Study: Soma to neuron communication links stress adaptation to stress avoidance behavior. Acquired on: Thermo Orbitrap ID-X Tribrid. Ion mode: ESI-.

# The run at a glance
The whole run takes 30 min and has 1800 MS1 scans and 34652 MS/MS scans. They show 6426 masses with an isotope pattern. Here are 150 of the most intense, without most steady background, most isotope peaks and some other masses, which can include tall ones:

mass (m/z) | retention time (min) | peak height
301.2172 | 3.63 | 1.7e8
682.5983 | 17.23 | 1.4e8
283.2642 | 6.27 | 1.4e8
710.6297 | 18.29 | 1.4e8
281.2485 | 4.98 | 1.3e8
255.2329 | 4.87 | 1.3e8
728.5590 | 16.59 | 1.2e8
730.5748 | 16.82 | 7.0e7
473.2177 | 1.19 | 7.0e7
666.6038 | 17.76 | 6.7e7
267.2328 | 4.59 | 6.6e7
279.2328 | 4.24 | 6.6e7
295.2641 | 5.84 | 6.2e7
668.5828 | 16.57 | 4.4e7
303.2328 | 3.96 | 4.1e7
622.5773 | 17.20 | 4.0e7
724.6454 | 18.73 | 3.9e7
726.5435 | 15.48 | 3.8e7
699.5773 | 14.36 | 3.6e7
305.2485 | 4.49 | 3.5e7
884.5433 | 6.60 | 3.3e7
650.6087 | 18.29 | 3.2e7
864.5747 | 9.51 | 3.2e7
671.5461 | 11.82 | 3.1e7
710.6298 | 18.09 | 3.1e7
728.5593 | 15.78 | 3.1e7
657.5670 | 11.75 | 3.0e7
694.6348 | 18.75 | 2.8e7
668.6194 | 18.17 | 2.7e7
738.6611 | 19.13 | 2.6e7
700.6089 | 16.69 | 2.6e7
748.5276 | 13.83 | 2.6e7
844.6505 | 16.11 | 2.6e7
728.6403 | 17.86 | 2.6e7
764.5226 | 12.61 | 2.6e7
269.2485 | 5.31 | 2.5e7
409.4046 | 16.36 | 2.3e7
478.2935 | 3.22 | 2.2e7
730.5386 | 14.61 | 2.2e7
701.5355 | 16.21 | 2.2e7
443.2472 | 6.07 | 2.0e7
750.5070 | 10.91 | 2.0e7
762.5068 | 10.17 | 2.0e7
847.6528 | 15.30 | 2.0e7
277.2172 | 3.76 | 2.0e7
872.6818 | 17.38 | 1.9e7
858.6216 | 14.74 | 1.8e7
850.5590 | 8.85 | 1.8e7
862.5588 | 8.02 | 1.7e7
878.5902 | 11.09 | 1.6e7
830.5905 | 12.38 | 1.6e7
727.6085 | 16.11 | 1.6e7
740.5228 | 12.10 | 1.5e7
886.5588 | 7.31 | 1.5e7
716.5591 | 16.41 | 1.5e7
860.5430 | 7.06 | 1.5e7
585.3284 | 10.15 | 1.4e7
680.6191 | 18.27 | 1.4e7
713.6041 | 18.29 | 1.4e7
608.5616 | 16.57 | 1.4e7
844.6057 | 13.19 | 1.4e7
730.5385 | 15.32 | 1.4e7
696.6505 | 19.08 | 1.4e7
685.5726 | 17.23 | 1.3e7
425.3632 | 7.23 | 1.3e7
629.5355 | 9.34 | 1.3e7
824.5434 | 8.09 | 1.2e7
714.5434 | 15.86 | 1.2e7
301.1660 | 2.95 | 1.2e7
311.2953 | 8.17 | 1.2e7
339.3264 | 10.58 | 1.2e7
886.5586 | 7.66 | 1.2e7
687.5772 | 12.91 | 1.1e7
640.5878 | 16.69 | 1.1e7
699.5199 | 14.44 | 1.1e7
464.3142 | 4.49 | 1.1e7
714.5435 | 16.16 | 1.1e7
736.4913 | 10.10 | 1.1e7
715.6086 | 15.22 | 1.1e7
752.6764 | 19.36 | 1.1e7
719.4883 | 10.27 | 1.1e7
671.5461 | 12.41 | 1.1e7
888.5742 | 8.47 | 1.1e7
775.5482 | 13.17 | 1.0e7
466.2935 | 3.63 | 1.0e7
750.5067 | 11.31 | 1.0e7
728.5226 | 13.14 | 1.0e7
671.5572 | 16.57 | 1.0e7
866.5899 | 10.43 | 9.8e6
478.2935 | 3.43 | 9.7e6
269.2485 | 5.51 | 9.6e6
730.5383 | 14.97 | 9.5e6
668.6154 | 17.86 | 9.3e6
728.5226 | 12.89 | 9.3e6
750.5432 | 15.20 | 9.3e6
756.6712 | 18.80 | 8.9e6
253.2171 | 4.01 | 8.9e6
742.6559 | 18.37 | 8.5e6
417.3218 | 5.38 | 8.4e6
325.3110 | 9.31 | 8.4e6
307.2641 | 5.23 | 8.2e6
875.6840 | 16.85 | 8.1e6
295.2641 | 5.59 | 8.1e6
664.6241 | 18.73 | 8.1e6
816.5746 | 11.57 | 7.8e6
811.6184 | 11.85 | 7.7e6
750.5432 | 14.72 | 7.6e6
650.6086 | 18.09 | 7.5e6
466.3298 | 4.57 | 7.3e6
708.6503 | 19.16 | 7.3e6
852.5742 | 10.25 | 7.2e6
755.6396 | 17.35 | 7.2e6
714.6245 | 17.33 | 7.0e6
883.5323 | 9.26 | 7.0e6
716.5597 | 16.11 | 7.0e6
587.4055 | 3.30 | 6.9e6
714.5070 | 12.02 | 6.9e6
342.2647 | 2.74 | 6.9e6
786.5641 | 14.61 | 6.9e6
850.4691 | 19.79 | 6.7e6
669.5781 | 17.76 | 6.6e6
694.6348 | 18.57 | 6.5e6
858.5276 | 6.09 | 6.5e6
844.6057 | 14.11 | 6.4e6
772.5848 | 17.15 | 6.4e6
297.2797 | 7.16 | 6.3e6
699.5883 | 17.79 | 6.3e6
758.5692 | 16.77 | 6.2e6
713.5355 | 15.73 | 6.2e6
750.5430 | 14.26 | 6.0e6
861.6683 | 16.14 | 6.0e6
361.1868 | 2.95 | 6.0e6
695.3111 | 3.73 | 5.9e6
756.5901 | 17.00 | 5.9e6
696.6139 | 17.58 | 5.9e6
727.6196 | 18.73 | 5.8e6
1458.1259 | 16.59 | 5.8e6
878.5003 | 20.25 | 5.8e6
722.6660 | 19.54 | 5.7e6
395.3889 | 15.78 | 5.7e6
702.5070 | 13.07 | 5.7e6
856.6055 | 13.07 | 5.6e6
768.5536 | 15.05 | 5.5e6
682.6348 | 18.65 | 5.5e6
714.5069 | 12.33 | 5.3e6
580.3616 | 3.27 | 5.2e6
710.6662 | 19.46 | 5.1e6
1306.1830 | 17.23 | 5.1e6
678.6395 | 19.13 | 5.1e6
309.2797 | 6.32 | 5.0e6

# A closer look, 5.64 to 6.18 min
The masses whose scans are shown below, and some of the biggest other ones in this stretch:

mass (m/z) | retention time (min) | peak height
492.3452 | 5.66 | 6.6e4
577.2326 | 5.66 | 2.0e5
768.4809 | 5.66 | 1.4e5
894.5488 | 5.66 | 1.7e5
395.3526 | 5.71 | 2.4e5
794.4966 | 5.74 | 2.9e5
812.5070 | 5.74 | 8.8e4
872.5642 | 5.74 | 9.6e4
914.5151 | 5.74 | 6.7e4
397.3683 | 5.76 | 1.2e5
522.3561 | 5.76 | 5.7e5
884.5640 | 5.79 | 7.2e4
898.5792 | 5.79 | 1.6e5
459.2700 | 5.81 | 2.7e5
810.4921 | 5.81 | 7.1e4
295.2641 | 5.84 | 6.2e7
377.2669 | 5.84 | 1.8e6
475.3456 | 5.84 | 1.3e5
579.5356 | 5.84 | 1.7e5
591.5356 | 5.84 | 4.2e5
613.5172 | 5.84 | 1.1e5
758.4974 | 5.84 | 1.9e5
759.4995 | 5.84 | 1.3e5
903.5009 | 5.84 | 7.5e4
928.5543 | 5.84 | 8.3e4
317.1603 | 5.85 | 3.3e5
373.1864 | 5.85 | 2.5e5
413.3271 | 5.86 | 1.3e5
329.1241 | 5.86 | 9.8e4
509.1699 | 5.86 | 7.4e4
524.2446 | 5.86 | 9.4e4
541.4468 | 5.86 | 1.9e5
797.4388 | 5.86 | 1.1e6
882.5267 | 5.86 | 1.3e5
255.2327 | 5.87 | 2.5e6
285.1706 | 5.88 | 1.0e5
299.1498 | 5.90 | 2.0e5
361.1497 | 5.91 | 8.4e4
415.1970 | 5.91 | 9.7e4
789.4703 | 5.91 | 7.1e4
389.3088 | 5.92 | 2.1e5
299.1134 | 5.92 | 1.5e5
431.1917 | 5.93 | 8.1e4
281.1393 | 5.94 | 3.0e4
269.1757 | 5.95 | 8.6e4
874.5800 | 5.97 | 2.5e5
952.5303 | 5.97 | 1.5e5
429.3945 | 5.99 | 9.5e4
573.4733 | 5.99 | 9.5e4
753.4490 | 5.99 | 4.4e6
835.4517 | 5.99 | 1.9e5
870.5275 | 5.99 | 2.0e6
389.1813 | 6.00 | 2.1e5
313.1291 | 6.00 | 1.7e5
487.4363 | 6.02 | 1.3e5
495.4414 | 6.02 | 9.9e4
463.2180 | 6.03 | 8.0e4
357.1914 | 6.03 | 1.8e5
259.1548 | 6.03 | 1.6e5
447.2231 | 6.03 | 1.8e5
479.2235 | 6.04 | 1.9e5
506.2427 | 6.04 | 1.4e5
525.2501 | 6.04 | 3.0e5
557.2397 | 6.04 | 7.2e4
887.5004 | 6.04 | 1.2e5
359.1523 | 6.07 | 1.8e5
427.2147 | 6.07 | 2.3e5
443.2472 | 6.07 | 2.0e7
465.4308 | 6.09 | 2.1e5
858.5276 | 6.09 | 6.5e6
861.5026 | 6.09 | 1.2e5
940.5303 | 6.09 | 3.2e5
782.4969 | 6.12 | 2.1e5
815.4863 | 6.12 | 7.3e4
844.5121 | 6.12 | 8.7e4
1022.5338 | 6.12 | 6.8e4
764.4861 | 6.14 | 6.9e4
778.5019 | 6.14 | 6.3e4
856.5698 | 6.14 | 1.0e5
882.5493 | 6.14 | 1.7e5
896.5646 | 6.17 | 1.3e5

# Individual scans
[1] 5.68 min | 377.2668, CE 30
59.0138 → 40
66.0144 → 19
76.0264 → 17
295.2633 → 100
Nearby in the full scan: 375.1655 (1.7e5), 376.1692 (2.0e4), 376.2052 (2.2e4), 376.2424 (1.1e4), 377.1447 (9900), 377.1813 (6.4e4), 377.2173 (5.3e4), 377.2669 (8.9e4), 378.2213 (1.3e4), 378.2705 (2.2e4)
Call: Ion formula C21H38NaO4-; adduct and structure open. This ion alone may not settle the call. (p = 0.95).
Peaks: 59.0138 = C2H3O2-; 295.2633 = C19H35O2- (loss of C2H3NaO2)

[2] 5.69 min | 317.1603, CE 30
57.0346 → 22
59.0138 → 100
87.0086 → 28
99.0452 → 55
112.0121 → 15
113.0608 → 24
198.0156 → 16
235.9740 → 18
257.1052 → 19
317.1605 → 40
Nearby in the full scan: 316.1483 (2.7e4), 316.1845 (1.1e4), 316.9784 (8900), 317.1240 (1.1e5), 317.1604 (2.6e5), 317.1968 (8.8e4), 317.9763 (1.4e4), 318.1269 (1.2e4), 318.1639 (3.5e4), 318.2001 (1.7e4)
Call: Ion formula C15H25O7-; adduct and structure open. (p = 0.92).
Peaks: 57.0346 = C3H5O-; 59.0138 = C2H3O2-; 87.0086 = C3H3O3-; 99.0452 = C5H7O2-; 113.0608 = C6H9O2-; 317.1605 = C15H25O7- precursor

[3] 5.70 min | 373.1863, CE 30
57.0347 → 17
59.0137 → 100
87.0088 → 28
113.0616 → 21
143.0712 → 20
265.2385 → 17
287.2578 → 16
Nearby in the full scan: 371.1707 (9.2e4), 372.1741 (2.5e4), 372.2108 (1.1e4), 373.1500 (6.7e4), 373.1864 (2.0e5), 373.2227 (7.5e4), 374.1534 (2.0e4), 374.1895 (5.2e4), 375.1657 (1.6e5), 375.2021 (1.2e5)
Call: Ion formula C18H29O8-; adduct and structure open. (p = 0.98).
Peaks: 57.0347 = C3H5O-; 59.0137 = C2H3O2-; 87.0088 = C3H3O3-; 113.0616 = C6H9O2-; 143.0712 = C7H11O3-

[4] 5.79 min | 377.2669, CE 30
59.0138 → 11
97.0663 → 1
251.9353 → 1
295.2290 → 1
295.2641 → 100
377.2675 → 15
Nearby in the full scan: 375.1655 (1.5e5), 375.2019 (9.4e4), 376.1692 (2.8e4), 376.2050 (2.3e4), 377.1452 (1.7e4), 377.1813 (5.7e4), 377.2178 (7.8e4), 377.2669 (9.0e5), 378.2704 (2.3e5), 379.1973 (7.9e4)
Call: Ion formula C21H38NaO4-; adduct and structure open. This ion alone may not settle the call. (p = 0.93).
Peaks: 59.0138 = C2H3O2-; 295.2641 = C19H35O2- (loss of C2H3NaO2); 377.2675 = C21H38NaO4- precursor

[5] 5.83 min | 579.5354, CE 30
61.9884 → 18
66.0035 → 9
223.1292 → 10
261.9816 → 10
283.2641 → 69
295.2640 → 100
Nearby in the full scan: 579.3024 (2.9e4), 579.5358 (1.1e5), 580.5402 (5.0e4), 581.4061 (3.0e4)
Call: Ion formula C37H71O4-; adduct and structure open. (p = 0.99).
Peaks: 283.2641 = C18H35O2-; 295.2640 = C19H35O2-

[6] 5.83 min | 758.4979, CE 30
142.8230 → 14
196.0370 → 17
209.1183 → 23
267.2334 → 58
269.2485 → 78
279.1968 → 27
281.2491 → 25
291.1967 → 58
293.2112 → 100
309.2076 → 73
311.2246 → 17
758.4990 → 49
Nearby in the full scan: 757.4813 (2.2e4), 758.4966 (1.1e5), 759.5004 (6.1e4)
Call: Ion C40H73NO10P-, likely [M-H]- of C40H74NO10P; structure open. (p = 0.72).
Peaks: 196.0370 = C5H11NO5P-; 209.1183 = C12H17O3-; 267.2334 = C17H31O2-; 269.2485 = C17H33O2-; 279.1968 = C17H27O3-; 281.2491 = C18H33O2-; 291.1967 = C18H27O3-; 293.2112 = C18H29O3-; 309.2076 = C18H29O4-; 311.2246 = C21H29NO-•; 758.4990 = C40H73NO10P- precursor

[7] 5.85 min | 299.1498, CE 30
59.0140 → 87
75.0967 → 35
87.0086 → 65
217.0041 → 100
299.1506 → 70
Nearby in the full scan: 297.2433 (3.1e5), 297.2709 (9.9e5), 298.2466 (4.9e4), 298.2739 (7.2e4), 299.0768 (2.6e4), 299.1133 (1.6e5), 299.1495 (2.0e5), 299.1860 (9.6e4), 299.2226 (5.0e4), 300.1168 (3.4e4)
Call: Tentative composition C15H23O6-. A better scan would help confirm this. (p = 0.73) The spectrum may be mixed.
Peaks: 59.0140 = C2H3O2-; 87.0086 = C3H3O3-; 299.1506 = C15H23O6- precursor

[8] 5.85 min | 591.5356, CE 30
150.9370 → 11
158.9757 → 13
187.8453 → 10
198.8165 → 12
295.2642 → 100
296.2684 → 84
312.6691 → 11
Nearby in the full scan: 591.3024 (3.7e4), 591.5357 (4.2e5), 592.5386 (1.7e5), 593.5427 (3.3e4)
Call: Tentative composition C38H71O4-. Much of the strong signal is not assigned to this ion.

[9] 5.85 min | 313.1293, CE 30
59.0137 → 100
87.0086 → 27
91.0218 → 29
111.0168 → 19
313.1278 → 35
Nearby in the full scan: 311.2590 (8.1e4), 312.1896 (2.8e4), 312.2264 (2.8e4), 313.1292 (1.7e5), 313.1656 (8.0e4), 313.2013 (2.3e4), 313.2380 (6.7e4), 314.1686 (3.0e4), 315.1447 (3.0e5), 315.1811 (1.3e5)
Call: Tentative composition C15H21O7-. A better scan would help confirm this. (p = 0.84) The spectrum may be mixed.
Peaks: 59.0137 = C2H3O2-; 87.0086 = C3H3O3-; 313.1278 = C15H21O7- precursor

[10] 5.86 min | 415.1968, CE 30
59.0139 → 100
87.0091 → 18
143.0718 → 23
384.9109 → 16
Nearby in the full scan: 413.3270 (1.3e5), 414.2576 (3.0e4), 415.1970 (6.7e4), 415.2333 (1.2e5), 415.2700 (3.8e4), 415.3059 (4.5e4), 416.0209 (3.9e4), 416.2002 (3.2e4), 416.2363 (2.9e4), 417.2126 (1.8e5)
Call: Tentative composition C20H31O9-. (p = 0.71) The spectrum may be mixed.
Peaks: 59.0139 = C2H3O2-; 87.0091 = C3H3O3-; 143.0718 = C7H11O3-

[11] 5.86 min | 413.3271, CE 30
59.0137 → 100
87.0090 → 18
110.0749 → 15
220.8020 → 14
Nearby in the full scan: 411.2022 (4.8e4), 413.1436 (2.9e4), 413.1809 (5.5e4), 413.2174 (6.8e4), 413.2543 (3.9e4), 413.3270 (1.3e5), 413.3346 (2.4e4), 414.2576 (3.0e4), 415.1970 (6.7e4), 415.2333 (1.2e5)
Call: Tentative composition C24H45O5-. (p = 0.50) The spectrum may be mixed.
Peaks: 59.0137 = C2H3O2-; 87.0090 = C3H3O3-

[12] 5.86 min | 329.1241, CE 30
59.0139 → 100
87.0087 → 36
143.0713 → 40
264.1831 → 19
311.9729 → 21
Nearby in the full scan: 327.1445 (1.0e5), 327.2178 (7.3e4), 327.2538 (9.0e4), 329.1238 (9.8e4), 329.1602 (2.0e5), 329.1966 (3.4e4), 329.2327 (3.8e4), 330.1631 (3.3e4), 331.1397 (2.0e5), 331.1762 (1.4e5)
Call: Tentative composition C15H21O8-. A better scan would help confirm this. (p = 0.89) The spectrum may be mixed.
Peaks: 59.0139 = C2H3O2-; 87.0087 = C3H3O3-; 143.0713 = C7H11O3-

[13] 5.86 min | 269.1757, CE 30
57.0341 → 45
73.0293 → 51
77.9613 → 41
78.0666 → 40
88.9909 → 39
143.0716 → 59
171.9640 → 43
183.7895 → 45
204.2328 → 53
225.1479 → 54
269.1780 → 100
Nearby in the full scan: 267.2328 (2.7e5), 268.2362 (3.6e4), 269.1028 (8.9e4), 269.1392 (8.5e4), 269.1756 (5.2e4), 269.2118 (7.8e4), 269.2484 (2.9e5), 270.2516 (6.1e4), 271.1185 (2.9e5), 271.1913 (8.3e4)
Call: Tentative composition C15H25O4-. The spectrum may be mixed.

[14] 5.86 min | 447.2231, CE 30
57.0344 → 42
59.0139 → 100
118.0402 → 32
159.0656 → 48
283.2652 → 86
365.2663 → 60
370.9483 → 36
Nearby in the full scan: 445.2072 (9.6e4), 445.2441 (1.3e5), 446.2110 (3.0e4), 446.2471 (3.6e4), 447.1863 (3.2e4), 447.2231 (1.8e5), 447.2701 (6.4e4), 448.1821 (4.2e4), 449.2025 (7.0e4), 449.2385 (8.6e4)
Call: Tentative composition C21H35O10-. A better scan would help confirm this.

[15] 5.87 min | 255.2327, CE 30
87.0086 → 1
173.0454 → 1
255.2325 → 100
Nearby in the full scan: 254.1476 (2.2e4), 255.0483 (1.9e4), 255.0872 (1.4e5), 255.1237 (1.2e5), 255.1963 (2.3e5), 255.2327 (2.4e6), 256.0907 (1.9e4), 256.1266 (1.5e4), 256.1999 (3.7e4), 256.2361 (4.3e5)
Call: Tentative composition C16H31O2-. A better scan would help confirm this.

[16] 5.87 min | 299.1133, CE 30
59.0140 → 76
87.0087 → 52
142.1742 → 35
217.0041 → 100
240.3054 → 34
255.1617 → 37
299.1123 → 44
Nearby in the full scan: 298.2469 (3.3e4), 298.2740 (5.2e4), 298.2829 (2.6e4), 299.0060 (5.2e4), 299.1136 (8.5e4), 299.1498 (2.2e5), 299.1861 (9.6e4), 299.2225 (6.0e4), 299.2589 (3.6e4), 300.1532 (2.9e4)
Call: Tentative composition C14H19O7-. A better scan would help confirm this. The spectrum may be mixed.

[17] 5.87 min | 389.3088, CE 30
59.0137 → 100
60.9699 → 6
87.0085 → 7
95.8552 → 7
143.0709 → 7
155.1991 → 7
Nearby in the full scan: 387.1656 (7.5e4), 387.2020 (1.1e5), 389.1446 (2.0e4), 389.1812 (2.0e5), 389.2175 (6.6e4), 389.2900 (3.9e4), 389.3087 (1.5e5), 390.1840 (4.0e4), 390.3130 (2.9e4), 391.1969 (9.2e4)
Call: Tentative formulas, best first: C22H45O3S-, score 0.36. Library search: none. The spectrum may be mixed.

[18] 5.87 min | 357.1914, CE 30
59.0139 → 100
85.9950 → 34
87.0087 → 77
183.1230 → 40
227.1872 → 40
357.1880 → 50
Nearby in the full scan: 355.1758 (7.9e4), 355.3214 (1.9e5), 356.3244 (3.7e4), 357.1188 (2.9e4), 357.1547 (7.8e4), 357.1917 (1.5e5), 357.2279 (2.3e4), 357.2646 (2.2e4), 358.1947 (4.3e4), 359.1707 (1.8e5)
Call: Tentative composition C18H29O7-. (p = 0.63) The spectrum may be mixed.
Peaks: 59.0139 = C2H3O2-; 87.0087 = C3H3O3-; 357.1880 = C18H29O7- precursor

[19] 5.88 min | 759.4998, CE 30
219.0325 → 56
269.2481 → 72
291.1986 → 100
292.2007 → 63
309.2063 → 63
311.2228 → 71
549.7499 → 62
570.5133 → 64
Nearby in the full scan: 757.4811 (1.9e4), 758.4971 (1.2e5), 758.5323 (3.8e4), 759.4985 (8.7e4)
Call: Tentative composition C40H73NO10P-. What was isolated is the M+1 isotope of that ion. (p = 0.87)

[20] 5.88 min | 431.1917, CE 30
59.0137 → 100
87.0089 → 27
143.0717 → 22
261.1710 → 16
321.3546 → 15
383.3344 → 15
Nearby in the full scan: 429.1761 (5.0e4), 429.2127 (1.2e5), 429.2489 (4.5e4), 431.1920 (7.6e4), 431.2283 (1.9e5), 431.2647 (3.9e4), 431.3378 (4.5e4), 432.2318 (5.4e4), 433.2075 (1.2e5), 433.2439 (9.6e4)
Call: Tentative composition C20H31O10-. (p = 0.69) The spectrum may be mixed.
Peaks: 59.0137 = C2H3O2-; 87.0089 = C3H3O3-; 143.0717 = C7H11O3-; 261.1710 = C13H25O5-

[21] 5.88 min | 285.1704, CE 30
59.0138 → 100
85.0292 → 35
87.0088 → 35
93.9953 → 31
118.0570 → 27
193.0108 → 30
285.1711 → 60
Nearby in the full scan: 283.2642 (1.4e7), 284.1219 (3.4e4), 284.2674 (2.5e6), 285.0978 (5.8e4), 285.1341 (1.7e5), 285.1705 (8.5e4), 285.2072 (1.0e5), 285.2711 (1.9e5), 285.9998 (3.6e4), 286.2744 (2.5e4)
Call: Tentative composition C15H25O5-. (p = 0.65) The spectrum may be mixed.
Peaks: 59.0138 = C2H3O2-; 85.0292 = C4H5O2-; 87.0088 = C3H3O3-; 285.1711 = C15H25O5- precursor

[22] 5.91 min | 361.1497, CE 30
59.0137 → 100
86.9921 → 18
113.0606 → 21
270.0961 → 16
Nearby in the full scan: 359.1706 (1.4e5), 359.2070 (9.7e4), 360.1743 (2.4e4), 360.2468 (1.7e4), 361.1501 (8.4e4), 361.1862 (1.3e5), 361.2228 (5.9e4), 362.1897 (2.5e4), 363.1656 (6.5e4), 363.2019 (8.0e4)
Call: Ion formula C16H25O9-; adduct and structure open. (p = 0.90).
Peaks: 59.0137 = C2H3O2-; 113.0606 = C6H9O2-

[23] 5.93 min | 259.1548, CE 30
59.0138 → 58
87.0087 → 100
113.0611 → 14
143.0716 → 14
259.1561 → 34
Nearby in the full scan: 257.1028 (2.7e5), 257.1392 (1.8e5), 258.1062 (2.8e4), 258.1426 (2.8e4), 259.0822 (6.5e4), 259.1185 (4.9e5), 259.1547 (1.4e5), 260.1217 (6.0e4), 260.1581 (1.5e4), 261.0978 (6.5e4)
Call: Ion formula C13H23O5-; adduct and structure open. (p = 0.99).
Peaks: 59.0138 = C2H3O2-; 87.0087 = C3H3O3-; 113.0611 = C6H9O2-; 143.0716 = C7H11O3-; 259.1561 = C13H23O5- precursor

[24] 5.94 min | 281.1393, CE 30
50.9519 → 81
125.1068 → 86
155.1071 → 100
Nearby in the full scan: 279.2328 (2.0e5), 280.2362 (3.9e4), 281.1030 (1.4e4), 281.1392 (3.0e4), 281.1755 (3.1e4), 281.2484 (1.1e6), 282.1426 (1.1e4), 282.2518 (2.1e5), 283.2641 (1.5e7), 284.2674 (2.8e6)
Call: Tentative composition C15H21O5-. This ion alone may not settle the call. The spectrum may be mixed.

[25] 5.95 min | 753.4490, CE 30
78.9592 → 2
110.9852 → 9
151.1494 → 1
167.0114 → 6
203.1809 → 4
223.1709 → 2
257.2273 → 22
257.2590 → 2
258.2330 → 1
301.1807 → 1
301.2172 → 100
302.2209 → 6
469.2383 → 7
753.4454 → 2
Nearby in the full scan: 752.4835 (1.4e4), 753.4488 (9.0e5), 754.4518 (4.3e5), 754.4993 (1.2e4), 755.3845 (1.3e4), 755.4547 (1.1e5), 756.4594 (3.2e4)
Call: C44H67O8P, seen as [M-H]-: *OCC(COP(=O)(O)OC)O* with * = 2 chains, 40:10 in total.
Peaks: 167.0114 = C4H8O5P-; 203.1809 = C15H23-; 257.2273 = C19H29-; 301.2172 = C20H29O2-; 753.4454 = C44H66O8P- precursor

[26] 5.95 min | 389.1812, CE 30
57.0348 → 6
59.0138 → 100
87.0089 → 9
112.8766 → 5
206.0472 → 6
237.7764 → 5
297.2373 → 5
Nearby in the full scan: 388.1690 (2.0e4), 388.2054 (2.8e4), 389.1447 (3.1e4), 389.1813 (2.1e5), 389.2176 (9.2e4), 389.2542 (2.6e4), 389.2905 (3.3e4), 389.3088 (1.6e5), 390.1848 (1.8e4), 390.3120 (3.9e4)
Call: Ion formula C18H29O9-; adduct and structure open. (p = 0.99).
Peaks: 57.0348 = C3H5O-; 59.0138 = C2H3O2-; 87.0089 = C3H3O3-

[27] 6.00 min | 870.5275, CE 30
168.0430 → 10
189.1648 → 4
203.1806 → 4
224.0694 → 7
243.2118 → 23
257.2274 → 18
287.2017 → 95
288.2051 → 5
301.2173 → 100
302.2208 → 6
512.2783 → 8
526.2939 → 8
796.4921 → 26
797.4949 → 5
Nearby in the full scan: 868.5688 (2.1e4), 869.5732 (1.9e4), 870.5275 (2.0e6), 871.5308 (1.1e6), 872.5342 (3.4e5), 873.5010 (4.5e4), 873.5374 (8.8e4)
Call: Lipid: PC 19:5_20:5 (C47H74NO8P, [M+CH3COO]-).
Peaks: 168.0430 = C4H11NO4P-; 189.1648 = C14H21-; 224.0694 = C7H15NO5P-; 243.2118 = C18H27-; 257.2274 = C19H29-; 287.2017 = C19H27O2-; 301.2173 = C20H29O2-; 512.2783 = C26H43NO7P-; 526.2939 = C27H45NO7P-; 796.4921 = C46H71NO8P- (loss of C3H6O2)

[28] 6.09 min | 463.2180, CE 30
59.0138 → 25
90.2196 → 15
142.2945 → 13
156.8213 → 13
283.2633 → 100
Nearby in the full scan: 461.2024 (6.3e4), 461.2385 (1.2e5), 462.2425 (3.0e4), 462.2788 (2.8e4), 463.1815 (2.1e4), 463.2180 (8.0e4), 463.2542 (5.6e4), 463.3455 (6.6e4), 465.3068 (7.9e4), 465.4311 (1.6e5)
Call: Ion formula C21H35O11-; adduct and structure open. This ion alone may not settle the call. (p = 0.93) The spectrum may be mixed.
Peaks: 59.0138 = C2H3O2-

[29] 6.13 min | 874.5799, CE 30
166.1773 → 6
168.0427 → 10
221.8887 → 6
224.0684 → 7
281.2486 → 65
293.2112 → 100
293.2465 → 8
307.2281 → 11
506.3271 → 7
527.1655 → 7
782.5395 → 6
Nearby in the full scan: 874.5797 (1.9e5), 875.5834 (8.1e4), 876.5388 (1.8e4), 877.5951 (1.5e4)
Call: Probably PC 36:3;O2, C44H82NO10P, as [M+CH3COO]-. (p = 0.75).
Peaks: 168.0427 = C4H11NO4P-; 224.0684 = C7H15NO5P-; 281.2486 = C18H33O2-; 293.2112 = C18H29O3-; 307.2281 = C19H31O3-

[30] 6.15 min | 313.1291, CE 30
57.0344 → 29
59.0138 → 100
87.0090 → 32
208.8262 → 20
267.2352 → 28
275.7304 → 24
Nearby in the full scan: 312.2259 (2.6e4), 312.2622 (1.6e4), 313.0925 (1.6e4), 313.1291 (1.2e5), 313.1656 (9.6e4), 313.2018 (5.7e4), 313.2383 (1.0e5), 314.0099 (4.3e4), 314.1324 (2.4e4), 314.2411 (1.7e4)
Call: Tentative composition C15H21O7-. A better scan would help confirm this. (p = 0.83) The spectrum may be mixed.
Peaks: 57.0344 = C3H5O-; 59.0138 = C2H3O2-; 87.0090 = C3H3O3-

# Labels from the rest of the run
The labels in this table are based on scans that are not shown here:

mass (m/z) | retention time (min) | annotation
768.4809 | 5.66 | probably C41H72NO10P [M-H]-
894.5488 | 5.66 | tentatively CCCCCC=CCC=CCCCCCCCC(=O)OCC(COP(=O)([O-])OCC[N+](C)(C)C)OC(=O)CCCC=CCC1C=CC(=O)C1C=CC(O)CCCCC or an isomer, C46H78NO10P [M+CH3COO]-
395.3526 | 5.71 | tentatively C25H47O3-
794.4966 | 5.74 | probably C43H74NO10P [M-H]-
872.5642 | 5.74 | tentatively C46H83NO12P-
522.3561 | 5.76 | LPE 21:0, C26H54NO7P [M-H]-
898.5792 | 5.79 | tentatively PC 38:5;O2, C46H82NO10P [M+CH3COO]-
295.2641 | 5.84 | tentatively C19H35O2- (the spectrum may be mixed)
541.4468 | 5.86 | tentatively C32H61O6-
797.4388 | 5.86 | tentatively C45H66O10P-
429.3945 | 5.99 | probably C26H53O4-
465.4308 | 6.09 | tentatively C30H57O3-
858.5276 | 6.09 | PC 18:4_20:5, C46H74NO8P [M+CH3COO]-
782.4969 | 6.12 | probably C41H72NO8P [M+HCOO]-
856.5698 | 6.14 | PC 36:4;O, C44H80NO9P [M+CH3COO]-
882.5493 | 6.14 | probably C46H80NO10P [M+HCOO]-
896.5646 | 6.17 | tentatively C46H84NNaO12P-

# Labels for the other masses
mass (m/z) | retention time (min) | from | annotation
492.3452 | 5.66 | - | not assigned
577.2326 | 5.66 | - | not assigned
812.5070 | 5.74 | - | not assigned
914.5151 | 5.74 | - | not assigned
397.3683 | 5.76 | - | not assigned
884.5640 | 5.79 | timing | probably [M+HCOO]- of the molecule that gives 898.5792 (tentatively PC 38:5;O2)
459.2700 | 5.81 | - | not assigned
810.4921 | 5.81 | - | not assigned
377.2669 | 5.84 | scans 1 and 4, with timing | probably [M-H+CH3COONa]- of the molecule that gives 295.2641 (tentatively C19H36O2)
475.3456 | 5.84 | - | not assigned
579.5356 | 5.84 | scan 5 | C37H71O4-
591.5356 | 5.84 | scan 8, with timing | probably [2M-H]- of the molecule that gives 295.2641 (tentatively C19H36O2)
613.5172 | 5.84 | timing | probably [2M+Na-2H]- of the molecule that gives 295.2641 (tentatively C19H36O2)
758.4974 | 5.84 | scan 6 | probably C40H74NO10P [M-H]-
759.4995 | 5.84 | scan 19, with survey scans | probably an isotope peak of 758.4974
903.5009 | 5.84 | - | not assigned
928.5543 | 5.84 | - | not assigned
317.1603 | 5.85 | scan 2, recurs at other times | C15H25O7- (perhaps background, or a peak's tail)
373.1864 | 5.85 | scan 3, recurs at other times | C18H29O8- (perhaps background, or a peak's tail)
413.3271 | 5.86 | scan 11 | tentatively C24H45O5- (the spectrum may be mixed)
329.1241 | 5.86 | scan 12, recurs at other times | tentatively C15H21O8- (the spectrum may be mixed) (perhaps background, or a peak's tail)
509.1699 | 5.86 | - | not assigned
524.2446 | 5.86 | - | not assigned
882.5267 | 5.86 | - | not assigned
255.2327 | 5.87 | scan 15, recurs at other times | tentatively C16H31O2- (perhaps background, or a peak's tail)
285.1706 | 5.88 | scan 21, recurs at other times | tentatively C15H25O5- (the spectrum may be mixed) (perhaps background, or a peak's tail)
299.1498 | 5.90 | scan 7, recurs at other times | tentatively C15H23O6- (the spectrum may be mixed) (perhaps background, or a peak's tail)
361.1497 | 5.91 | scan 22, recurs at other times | C16H25O9- (perhaps background, or a peak's tail)
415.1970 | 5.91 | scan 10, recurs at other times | tentatively C20H31O9- (the spectrum may be mixed) (perhaps background, or a peak's tail)
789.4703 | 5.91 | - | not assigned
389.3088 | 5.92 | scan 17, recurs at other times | not assigned (perhaps background, or a peak's tail)
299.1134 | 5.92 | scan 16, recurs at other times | tentatively C14H19O7- (the spectrum may be mixed) (perhaps background, or a peak's tail)
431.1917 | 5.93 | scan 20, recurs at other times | tentatively C20H31O10- (the spectrum may be mixed) (perhaps background, or a peak's tail)
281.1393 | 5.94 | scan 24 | tentatively C15H21O5- (the spectrum may be mixed)
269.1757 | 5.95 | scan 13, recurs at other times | tentatively C15H25O4- (the spectrum may be mixed) (perhaps background, or a peak's tail)
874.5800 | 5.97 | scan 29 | likely PC 36:3;O2, C44H82NO10P [M+CH3COO]-
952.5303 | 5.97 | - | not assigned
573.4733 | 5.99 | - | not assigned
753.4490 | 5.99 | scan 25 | probably C44H67O8P [M-H]-
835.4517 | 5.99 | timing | probably [M-H+CH3COONa]- of the molecule that gives 753.4490 (C44H67O8P)
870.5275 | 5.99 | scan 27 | PC 19:5_20:5, C47H74NO8P [M+CH3COO]-
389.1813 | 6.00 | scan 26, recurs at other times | C18H29O9- (perhaps background, or a peak's tail)
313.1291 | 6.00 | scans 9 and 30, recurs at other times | tentatively C15H21O7- (the spectrum may be mixed) (perhaps background, or a peak's tail)
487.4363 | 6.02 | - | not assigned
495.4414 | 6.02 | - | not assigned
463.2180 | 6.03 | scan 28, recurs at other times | probably C21H35O11- (the spectrum may be mixed) (perhaps background, or a peak's tail)
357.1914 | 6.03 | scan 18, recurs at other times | tentatively C18H29O7- (the spectrum may be mixed) (perhaps background, or a peak's tail)
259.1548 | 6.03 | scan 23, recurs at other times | C13H23O5- (perhaps background, or a peak's tail)
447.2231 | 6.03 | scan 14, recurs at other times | tentatively C21H35O10- (perhaps background, or a peak's tail)
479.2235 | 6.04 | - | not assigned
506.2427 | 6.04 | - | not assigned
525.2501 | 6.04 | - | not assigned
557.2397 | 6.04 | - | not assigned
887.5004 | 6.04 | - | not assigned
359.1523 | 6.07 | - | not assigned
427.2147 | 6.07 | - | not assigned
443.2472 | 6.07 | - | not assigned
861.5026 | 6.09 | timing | probably [M+NO3]- of the molecule that gives 858.5276 (PC 18:4_20:5)
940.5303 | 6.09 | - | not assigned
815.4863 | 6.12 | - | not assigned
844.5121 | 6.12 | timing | probably [M+HCOO]- of the molecule that gives 858.5276 (PC 18:4_20:5)
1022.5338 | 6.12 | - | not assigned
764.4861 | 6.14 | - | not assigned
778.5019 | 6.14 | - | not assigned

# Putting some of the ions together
- At 5.79 min, 2 masses probably come from one molecule, tentatively PC 38:5;O2 (C46H82NO10P): 898.5792 [M+CH3COO]- and 884.5640 [M+HCOO]-.
- At 5.84 min, 4 masses probably come from one molecule, C19H36O2: 295.2641 [M-H]-, 377.2669 [M-H+CH3COONa]-, 591.5356 [2M-H]- and 613.5172 [2M+Na-2H]-.
- At 5.99 min, 2 masses probably come from one molecule, C44H67O8P: 753.4490 [M-H]- and 835.4517 [M-H+CH3COONa]-.
- At 6.09 min, 3 masses probably come from one molecule, PC 18:4_20:5 (C46H74NO8P): 858.5276 [M+CH3COO]-, 844.5121 [M+HCOO]- and 861.5026 [M+NO3]-.